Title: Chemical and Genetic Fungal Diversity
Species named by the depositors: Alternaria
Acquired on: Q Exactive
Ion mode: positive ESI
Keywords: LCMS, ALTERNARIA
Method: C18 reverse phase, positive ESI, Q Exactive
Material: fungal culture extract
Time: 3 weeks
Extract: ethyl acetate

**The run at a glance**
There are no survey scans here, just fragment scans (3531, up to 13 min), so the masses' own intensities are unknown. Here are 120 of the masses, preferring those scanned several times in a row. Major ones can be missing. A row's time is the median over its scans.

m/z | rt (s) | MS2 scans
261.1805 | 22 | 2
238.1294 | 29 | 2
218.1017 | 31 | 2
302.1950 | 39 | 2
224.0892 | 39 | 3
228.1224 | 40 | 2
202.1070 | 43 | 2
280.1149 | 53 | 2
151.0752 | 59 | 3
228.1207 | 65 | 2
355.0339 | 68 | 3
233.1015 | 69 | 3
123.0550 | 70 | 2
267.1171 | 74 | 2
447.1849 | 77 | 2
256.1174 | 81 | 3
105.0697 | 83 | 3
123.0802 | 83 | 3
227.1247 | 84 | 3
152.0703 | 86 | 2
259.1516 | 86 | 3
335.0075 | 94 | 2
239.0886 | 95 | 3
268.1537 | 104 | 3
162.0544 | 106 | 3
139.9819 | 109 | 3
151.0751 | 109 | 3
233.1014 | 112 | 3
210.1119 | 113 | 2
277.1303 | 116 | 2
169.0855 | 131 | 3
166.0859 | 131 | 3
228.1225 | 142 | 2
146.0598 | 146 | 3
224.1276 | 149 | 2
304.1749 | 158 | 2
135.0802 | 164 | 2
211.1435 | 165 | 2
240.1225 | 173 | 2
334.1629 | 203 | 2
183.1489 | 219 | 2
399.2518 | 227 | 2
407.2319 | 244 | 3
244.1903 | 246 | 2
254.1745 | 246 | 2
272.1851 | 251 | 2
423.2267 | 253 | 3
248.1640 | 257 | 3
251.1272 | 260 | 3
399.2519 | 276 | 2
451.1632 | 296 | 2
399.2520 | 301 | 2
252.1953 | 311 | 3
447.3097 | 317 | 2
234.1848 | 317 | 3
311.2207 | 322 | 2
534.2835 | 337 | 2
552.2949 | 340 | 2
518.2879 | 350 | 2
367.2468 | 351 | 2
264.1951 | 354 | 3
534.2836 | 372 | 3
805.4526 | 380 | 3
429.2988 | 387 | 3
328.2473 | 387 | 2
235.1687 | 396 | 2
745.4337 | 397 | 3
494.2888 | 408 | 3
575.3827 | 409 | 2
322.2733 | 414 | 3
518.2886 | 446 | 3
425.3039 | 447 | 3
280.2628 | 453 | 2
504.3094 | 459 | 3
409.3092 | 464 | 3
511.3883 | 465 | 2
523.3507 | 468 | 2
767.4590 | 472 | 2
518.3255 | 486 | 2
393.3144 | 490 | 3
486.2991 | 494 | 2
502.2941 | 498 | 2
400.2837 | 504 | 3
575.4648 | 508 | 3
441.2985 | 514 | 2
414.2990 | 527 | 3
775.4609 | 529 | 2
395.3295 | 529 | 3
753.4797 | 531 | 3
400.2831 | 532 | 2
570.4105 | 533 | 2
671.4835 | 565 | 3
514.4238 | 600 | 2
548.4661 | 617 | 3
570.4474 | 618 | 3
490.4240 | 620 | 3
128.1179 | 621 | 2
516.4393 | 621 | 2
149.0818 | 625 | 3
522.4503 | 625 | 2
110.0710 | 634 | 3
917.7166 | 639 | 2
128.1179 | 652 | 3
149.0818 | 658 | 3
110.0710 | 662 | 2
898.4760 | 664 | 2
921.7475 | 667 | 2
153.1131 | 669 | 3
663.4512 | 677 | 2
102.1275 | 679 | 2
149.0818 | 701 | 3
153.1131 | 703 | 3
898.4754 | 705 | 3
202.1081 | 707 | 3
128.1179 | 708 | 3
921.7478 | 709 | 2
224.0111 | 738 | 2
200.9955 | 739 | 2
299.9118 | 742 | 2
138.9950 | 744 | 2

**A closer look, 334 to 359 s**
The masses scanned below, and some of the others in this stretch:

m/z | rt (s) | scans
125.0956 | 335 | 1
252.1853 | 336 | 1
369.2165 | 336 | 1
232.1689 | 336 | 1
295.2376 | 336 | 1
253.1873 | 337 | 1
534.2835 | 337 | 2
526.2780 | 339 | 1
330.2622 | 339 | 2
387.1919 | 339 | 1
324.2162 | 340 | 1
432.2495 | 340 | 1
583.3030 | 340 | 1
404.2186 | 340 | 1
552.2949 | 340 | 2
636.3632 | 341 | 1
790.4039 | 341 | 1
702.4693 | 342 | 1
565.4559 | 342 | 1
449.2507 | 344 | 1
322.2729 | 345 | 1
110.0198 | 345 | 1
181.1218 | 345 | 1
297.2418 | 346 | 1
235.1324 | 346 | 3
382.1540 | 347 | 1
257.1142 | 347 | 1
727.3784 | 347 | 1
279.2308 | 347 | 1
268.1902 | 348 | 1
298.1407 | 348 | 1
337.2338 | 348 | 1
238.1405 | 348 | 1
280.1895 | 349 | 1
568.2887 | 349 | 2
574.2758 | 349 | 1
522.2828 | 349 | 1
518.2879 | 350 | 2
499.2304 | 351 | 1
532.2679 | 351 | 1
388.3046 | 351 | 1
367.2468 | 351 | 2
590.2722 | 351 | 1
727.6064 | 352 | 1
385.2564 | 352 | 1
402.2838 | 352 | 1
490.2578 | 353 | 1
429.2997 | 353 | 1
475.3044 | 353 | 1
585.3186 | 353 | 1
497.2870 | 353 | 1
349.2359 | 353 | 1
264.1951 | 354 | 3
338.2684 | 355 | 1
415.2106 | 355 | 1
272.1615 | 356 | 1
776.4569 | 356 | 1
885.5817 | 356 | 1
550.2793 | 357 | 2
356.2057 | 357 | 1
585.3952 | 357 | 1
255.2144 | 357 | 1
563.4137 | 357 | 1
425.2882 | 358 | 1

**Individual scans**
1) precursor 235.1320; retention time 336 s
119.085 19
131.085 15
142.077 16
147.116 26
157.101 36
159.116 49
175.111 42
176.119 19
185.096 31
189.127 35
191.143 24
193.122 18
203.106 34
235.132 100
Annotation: Formula only (level 4): ion C14H19O3+; adduct uncertain.
Fragment ions: 119.085 C9H11+; 131.085 C10H11+; 142.077 C11H10+•; 147.116 C11H15+ (C3H4O3 lost); 157.101 C12H13+ (C2H6O3 lost); 159.116 C12H15+ (C2H4O3 lost); 175.111 C12H15O+ (C2H4O2 lost); 176.119 C12H16O+•; 185.096 C13H13O+; 189.127 C13H17O+ (CH2O2 lost); 191.143 C13H19O+ (CO2 lost); 193.122 C12H17O2+ (C2H2O lost); 203.106 C13H15O2+ (CH4O lost); 235.132 precursor

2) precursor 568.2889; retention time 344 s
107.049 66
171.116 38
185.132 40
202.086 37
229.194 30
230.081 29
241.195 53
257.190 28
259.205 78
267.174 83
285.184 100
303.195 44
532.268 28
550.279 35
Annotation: Formula only (level 4): ion C32H42NO8+; adduct uncertain.
Fragment ions: 107.049 C7H7O+; 171.116 C13H15+; 185.132 C14H17+; 202.086 C12H12NO2+; 229.194 C17H25+; 230.081 C13H12NO3+; 241.195 C18H25+; 257.190 C18H25O+; 259.205 C18H27O+; 267.174 C19H23O+; 285.184 C19H25O2+; 303.195 C19H27O3+; 532.268 C32H38NO6+ (2 H2O lost); 550.279 C32H40NO7+ (H2O lost)

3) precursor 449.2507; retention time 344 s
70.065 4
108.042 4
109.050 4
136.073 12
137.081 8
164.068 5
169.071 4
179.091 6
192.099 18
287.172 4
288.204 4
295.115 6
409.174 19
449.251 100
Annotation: By mass alone: 137.081 C5H13O4+, 109.050 C3H9O4+, 70.065 C4H8N+. Commonly read as 70.065 (proline immonium), though other structures fit.

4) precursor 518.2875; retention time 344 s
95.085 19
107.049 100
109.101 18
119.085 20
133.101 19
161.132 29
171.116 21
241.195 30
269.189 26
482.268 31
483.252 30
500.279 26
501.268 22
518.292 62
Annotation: By mass alone: 171.116 C13H15+, 161.132 C12H17+, 133.101 C10H13+, 119.085 C9H11+, 109.101 C8H13+, 107.049 C7H7O+, 95.085 C7H11+. Tentative formulas, best first: C32H40NO5+, score 0.48; C24H44N3O7S+, score 0.29.

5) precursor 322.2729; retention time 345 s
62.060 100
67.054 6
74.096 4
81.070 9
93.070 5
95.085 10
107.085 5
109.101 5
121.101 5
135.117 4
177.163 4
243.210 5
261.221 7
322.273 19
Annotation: A weak lead: NAE 18:3, C20H35NO2, [M+H]+. Confidence 0.98.
Fragment ions: 62.060 C2H8NO+; 67.054 C5H7+; 81.070 C6H9+; 93.070 C7H9+; 95.085 C7H11+; 107.085 C8H11+; 109.101 C8H13+; 121.101 C9H13+; 243.210 C18H27+; 261.221 C18H29O+ (C2H7NO lost); 322.273 precursor

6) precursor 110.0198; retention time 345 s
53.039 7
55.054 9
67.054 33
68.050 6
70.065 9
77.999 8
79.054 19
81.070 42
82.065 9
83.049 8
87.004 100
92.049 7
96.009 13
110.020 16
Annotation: No confident match or formula.

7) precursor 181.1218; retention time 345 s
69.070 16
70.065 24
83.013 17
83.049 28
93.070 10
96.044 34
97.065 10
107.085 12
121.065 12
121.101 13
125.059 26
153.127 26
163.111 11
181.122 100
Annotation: Precursor loses H2O to 163.111, CO to 153.127, C4H8 to 125.059, C2H4O2 to 121.101. By mass alone: 163.111 C11H15O+, 153.127 C10H17O+, 125.059 C7H9O2+, 121.101 C9H13+, 121.065 C8H9O+, 107.085 C8H11+, 97.065 C6H9O+, 93.070 C7H9+, 83.049 C5H7O+, 83.013 C4H3O2+, 69.070 C5H9+.

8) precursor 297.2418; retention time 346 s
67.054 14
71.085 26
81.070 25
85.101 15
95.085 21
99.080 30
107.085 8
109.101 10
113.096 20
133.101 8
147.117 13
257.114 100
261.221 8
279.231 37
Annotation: Ion formula C18H33O3+; adduct and structure open. Confidence 1.00.
Fragment ions: 67.054 C5H7+; 71.085 C5H11+; 81.070 C6H9+; 85.101 C6H13+; 95.085 C7H11+; 99.080 C6H11O+; 107.085 C8H11+; 109.101 C8H13+; 113.096 C7H13O+; 133.101 C10H13+; 147.117 C11H15+; 261.221 C18H29O+ (2 H2O lost); 279.231 C18H31O2+ (H2O lost)

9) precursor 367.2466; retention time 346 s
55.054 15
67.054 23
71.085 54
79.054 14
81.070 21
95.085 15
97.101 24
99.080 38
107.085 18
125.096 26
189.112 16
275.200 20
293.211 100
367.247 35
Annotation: Ion formula C21H35O5+; adduct and structure open. Confidence 0.96.
Fragment ions: 55.054 C4H7+; 67.054 C5H7+; 71.085 C5H11+; 79.054 C6H7+; 81.070 C6H9+; 95.085 C7H11+; 97.101 C7H13+; 99.080 C6H11O+; 107.085 C8H11+; 125.096 C8H13O+; 189.112 C9H17O4+; 275.200 C18H27O2+ (C3H8O3 lost); 293.211 C18H29O3+ (C3H6O2 lost); 367.247 precursor

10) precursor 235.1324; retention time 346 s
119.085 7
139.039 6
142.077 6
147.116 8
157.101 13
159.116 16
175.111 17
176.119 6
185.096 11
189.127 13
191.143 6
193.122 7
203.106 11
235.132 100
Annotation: Ion formula C14H19O3+; adduct and structure open. Confidence 1.00. Class: Pyrans.
Fragment ions: 119.085 C9H11+; 139.039 C7H7O3+ (C7H12 lost); 142.077 C11H10+•; 147.116 C11H15+ (C3H4O3 lost); 157.101 C12H13+ (C2H6O3 lost); 159.116 C12H15+ (C2H4O3 lost); 175.111 C12H15O+ (C2H4O2 lost); 176.119 C12H16O+•; 185.096 C13H13O+; 189.127 C13H17O+ (CH2O2 lost); 191.143 C13H19O+ (CO2 lost); 193.122 C12H17O2+ (C2H2O lost); 203.106 C13H15O2+ (CH4O lost); 235.132 precursor

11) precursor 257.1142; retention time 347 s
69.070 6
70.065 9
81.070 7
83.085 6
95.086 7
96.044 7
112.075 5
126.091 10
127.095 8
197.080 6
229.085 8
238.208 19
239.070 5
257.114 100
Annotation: By mass alone: 126.091 C7H12NO+, 112.075 C6H10NO+, 96.044 C5H6NO+, 95.086 C7H11+, 83.085 C6H11+, 81.070 C6H9+, 70.065 C4H8N+, 69.070 C5H9+. Commonly read as 70.065 (proline immonium), though other structures fit.

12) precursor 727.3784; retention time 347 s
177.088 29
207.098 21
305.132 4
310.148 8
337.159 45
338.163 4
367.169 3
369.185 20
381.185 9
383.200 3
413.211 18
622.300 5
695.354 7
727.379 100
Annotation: Tentative composition C27H52N12NaO10+. Confidence 0.52.
Ranked candidates for C27H52N12O10 [M+Na]+: COCN(COC)c1nc(N(COC)COC)nc(N(COC)CN(COC)c2nc(N(COC)COC)nc(N(COC)COC)n2)n1 (46%); other (54%)
Fragment ions: 622.300 C23H41N11NaO8+; 695.354 C26H48N12NaO9+ (CH4O lost); 727.379 precursor

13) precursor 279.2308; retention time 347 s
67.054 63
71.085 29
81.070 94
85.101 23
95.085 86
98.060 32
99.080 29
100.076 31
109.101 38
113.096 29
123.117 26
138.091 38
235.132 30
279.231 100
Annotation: By mass alone: 123.117 C9H15+, 113.096 C7H13O+, 109.101 C8H13+, 99.080 C6H11O+, 95.085 C7H11+, 85.101 C6H13+, 81.070 C6H9+, 71.085 C5H11+, 67.054 C5H7+.

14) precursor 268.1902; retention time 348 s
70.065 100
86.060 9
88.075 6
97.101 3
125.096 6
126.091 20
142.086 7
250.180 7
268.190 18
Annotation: Ion formula C15H26NO3+; adduct and structure open. Confidence 1.00.
Fragment ions: 70.065 C4H8N+; 86.060 C4H8NO+; 88.075 C4H10NO+; 125.096 C8H13O+; 126.091 C7H12NO+; 142.086 C7H12NO2+; 250.180 C15H24NO2+ (H2O lost); 268.190 precursor

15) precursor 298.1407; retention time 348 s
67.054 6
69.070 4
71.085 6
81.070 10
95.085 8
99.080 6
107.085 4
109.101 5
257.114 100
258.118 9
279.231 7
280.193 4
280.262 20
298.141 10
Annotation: By mass alone: 99.080 C6H11O+, 95.085 C7H11+, 81.070 C6H9+, 71.085 C5H11+, 67.054 C5H7+.

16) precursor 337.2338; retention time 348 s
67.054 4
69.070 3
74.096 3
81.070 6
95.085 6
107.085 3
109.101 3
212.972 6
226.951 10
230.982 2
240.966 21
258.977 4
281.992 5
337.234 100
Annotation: Tentative composition C18H34NaO4+.

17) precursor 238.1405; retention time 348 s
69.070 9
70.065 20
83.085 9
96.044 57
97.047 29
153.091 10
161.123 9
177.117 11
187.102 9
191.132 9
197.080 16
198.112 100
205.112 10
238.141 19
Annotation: By mass alone: 83.085 C6H11+, 70.065 C4H8N+, 69.070 C5H9+. Commonly read as 70.065 (proline immonium), though other structures fit.

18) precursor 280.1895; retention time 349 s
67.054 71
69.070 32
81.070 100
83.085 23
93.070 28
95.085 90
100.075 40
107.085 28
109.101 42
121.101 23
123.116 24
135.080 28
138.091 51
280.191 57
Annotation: Tentative composition C16H26NO3+. A better scan would help confirm this. Confidence 0.86.
Fragment ions: 67.054 C5H7+; 69.070 C5H9+; 81.070 C6H9+; 83.085 C6H11+; 93.070 C7H9+; 95.085 C7H11+; 107.085 C8H11+; 109.101 C8H13+; 121.101 C9H13+; 123.116 C9H15+; 135.080 C9H11O+; 280.191 precursor

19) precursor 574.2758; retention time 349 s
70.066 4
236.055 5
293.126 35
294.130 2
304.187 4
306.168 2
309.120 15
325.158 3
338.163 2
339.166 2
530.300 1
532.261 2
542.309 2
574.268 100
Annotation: Tentative formulas, best first: C32H41NNaO7+, score 0.17.

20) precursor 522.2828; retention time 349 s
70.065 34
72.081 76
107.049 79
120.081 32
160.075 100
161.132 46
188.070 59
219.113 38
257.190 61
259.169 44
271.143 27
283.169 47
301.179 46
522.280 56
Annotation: By mass alone: 161.132 C12H17+, 120.081 C8H10N+, 107.049 C7H7O+, 72.081 C4H10N+, 70.065 C4H8N+. Commonly read as 120.081 (phenylalanine immonium), 70.065 (proline immonium), though other structures fit.

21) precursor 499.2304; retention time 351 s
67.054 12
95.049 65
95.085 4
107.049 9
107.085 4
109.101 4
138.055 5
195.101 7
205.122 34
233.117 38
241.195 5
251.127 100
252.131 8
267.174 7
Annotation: Ion formula C28H35O8+; adduct and structure open. Confidence 1.00.
Ranked candidates for C28H34O8 [M+H]+: Bisvertinol, CC=CC=CC(=O)C1=C(O)C2(C)C3C(C(=O)C=CC=CC)=C(O)C(C)=C(O)C3(C)OC2(O)C(C)(O)C1 (21%); CC=CC=CC(O)=C1C(=O)C(C)=C(O)C2(C)OC3(O)C(C)(O)CC4=C(OC(C=CC)CC4=O)C3(C)C12 (8%); other (71%)
Fragment ions: 67.054 C5H7+; 95.049 C6H7O+; 107.049 C7H7O+; 107.085 C8H11+; 195.101 C11H15O3+; 205.122 C13H17O2+; 233.117 C14H17O3+; 241.195 C18H25+; 251.127 C14H19O4+; 267.174 C19H23O+

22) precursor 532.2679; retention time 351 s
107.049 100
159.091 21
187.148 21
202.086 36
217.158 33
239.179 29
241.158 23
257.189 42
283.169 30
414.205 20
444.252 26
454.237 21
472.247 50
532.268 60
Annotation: Ion formula C32H38NO6+; adduct and structure open. Confidence 0.93.
Fragment ions: 107.049 C7H7O+; 187.148 C14H19+; 202.086 C12H12NO2+; 217.158 C15H21O+; 239.179 C18H23+; 241.158 C17H21O+; 257.189 C18H25O+; 283.169 C19H23O2+; 414.205 C27H28NO3+; 444.252 C29H34NO3+ (C3H4O3 lost); 454.237 C30H32NO3+ (C2H6O3 lost); 472.247 C30H34NO4+ (C2H4O2 lost); 532.268 precursor

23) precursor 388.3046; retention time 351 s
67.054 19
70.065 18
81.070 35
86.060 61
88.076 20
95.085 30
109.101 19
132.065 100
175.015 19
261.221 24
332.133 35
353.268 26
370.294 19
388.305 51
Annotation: Ion formula C21H42NO5+; adduct and structure open. A better scan would help confirm this. Confidence 0.92.
Fragment ions: 67.054 C5H7+; 70.065 C4H8N+; 81.070 C6H9+; 86.060 C4H8NO+; 88.076 C4H10NO+; 95.085 C7H11+; 109.101 C8H13+; 132.065 C5H10NO3+; 261.221 C18H29O+; 353.268 C21H37O4+ (H2O + NH3 lost); 370.294 C21H40NO4+ (H2O lost); 388.305 precursor

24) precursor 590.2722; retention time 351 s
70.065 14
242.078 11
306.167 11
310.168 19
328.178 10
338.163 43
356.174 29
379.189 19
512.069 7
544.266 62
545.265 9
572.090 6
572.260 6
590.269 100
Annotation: Precursor loses H2O to 572.260, CH2O2 to 544.266. By mass alone: 70.065 C4H8N+. Commonly read as 70.065 (proline immonium), though other structures fit. Tentative formulas, best first: C26H44N3O10S+, score 0.41.

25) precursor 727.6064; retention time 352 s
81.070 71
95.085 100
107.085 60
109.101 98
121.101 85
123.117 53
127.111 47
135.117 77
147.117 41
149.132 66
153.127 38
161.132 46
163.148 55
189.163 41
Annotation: Tentative formulas, best first: C43H83O8+, score 0.86. The first would be C43H82O8 as [M+H]+. Under C43H83O8+: assigned ions: 189.163 C14H21+, 163.148 C12H19+, 161.132 C12H17+, 153.127 C10H17O+, 149.132 C11H17+, 147.117 C11H15+, 135.117 C10H15+, 127.111 C8H15O+, 123.117 C9H15+, 121.101 C9H13+, 109.101 C8H13+, 107.085 C8H11+, 95.085 C7H11+, 81.070 C6H9+.

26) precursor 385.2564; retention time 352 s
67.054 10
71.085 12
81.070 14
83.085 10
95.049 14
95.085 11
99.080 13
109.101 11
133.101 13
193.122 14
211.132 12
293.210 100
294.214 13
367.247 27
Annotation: Ion formula C21H37O6+; adduct and structure open. Confidence 1.00.
Fragment ions: 67.054 C5H7+; 71.085 C5H11+; 81.070 C6H9+; 83.085 C6H11+; 95.049 C6H7O+; 95.085 C7H11+; 99.080 C6H11O+; 109.101 C8H13+; 133.101 C10H13+; 193.122 C12H17O2+; 211.132 C12H19O3+; 293.210 C18H29O3+ (C3H8O3 lost); 367.247 C21H35O5+ (H2O lost)

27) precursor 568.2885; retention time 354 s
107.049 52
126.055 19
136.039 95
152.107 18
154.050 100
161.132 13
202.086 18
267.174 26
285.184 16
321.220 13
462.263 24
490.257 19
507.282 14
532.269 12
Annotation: Precursor ion composition C32H42NO8+; no structure assigned.
Fragment ions: 107.049 C7H7O+; 126.055 C6H8NO2+; 136.039 C7H6NO2+; 152.107 C9H14NO+; 154.050 C7H8NO3+; 161.132 C12H17+; 202.086 C12H12NO2+; 267.174 C19H23O+; 285.184 C19H25O2+; 321.220 C23H29O+; 462.263 C29H36NO4+; 490.257 C30H36NO5+ (C2H6O3 lost); 532.269 C32H38NO6+ (2 H2O lost)

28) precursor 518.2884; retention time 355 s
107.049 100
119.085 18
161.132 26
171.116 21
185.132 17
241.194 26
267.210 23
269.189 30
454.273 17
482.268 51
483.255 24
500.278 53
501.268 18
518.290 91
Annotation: Ion formula C32H40NO5+; adduct and structure open. Confidence 0.99.
Fragment ions: 107.049 C7H7O+; 119.085 C9H11+; 161.132 C12H17+; 171.116 C13H15+; 185.132 C14H17+; 241.194 C18H25+; 267.210 C20H27+; 269.189 C19H25O+; 454.273 C31H36NO2+ (CH2O2 + H2O lost); 482.268 C32H36NO3+ (2 H2O lost); 500.278 C32H38NO4+ (H2O lost); 518.290 precursor

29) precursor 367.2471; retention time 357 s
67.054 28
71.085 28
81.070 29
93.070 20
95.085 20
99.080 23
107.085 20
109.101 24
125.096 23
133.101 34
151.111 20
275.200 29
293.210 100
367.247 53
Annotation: Ion formula C21H35O5+; adduct and structure open. Confidence 0.96.
Fragment ions: 67.054 C5H7+; 71.085 C5H11+; 81.070 C6H9+; 93.070 C7H9+; 95.085 C7H11+; 99.080 C6H11O+; 107.085 C8H11+; 109.101 C8H13+; 125.096 C8H13O+; 133.101 C10H13+; 151.111 C10H15O+; 275.200 C18H27O2+ (C3H8O3 lost); 293.210 C18H29O3+ (C3H6O2 lost); 367.247 precursor

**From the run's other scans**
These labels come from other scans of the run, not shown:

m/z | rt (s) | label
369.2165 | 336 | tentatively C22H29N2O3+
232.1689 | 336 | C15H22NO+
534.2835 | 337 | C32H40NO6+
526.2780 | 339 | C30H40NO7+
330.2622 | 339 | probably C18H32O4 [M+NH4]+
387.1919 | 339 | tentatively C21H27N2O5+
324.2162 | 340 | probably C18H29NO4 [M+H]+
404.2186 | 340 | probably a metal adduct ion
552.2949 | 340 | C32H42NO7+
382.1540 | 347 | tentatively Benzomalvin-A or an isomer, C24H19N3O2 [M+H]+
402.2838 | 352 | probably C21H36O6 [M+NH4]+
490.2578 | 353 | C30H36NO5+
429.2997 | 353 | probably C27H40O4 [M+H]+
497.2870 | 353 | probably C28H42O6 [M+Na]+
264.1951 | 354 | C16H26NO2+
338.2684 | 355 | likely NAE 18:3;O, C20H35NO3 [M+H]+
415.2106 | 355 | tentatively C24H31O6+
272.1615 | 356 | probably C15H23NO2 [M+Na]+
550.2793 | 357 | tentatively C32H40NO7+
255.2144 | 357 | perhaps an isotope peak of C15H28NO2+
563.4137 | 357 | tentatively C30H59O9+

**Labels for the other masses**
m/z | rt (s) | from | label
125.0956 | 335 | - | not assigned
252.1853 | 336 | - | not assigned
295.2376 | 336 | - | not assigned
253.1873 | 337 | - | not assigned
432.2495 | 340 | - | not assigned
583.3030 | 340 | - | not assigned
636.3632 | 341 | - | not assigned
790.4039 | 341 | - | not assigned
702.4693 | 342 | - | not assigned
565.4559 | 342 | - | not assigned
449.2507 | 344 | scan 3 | not assigned
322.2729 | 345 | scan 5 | tentatively NAE 18:3, C20H35NO2 [M+H]+
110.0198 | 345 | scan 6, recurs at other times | not assigned (perhaps background, or a peak's tail)
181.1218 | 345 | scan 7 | not assigned
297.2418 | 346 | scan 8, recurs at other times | C18H33O3+ (perhaps background, or a peak's tail)
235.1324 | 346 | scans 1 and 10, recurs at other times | C14H19O3+ (perhaps background, or a peak's tail)
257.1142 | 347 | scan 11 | not assigned
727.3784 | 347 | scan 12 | tentatively C27H52N12NaO10+
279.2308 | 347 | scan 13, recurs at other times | not assigned (perhaps background, or a peak's tail)
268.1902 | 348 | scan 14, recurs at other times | C15H26NO3+ (perhaps background, or a peak's tail)
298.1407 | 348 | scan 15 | not assigned
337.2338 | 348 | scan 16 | tentatively C18H34NaO4+
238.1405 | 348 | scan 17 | not assigned
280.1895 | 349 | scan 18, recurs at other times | tentatively C16H26NO3+ (perhaps background, or a peak's tail)
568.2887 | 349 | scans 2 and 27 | C32H42NO8+
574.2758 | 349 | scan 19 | not assigned
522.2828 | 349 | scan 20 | not assigned
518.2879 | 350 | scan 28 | C32H40NO5+
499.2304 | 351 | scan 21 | C28H35O8+
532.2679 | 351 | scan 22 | C32H38NO6+
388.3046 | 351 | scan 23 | probably C21H42NO5+
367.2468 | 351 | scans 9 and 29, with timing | probably [M+H-H2O]+ of the molecule that gives 402.2838 (C21H36O6)
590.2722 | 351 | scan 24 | not assigned
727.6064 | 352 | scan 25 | not assigned
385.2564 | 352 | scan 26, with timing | probably [M+H]+ of the molecule that gives 402.2838 (C21H36O6)
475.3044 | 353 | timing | probably [M+H]+ of the molecule that gives 497.2870 (C28H42O6)
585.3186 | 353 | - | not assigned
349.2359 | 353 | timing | probably [M+H-2H2O]+ of the molecule that gives 402.2838 (C21H36O6)
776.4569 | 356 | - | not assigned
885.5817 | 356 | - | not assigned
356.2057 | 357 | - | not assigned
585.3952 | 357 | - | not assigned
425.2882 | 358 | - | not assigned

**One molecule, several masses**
- At 352 s, 4 masses probably come from one molecule, C21H36O6: 402.2838 [M+NH4]+, 385.2564 [M+H]+, 367.2468 [M+H-H2O]+ and 349.2359 [M+H-2H2O]+.
- At 353 s, 2 masses probably come from one molecule, C28H42O6: 497.2870 [M+Na]+ and 475.3044 [M+H]+.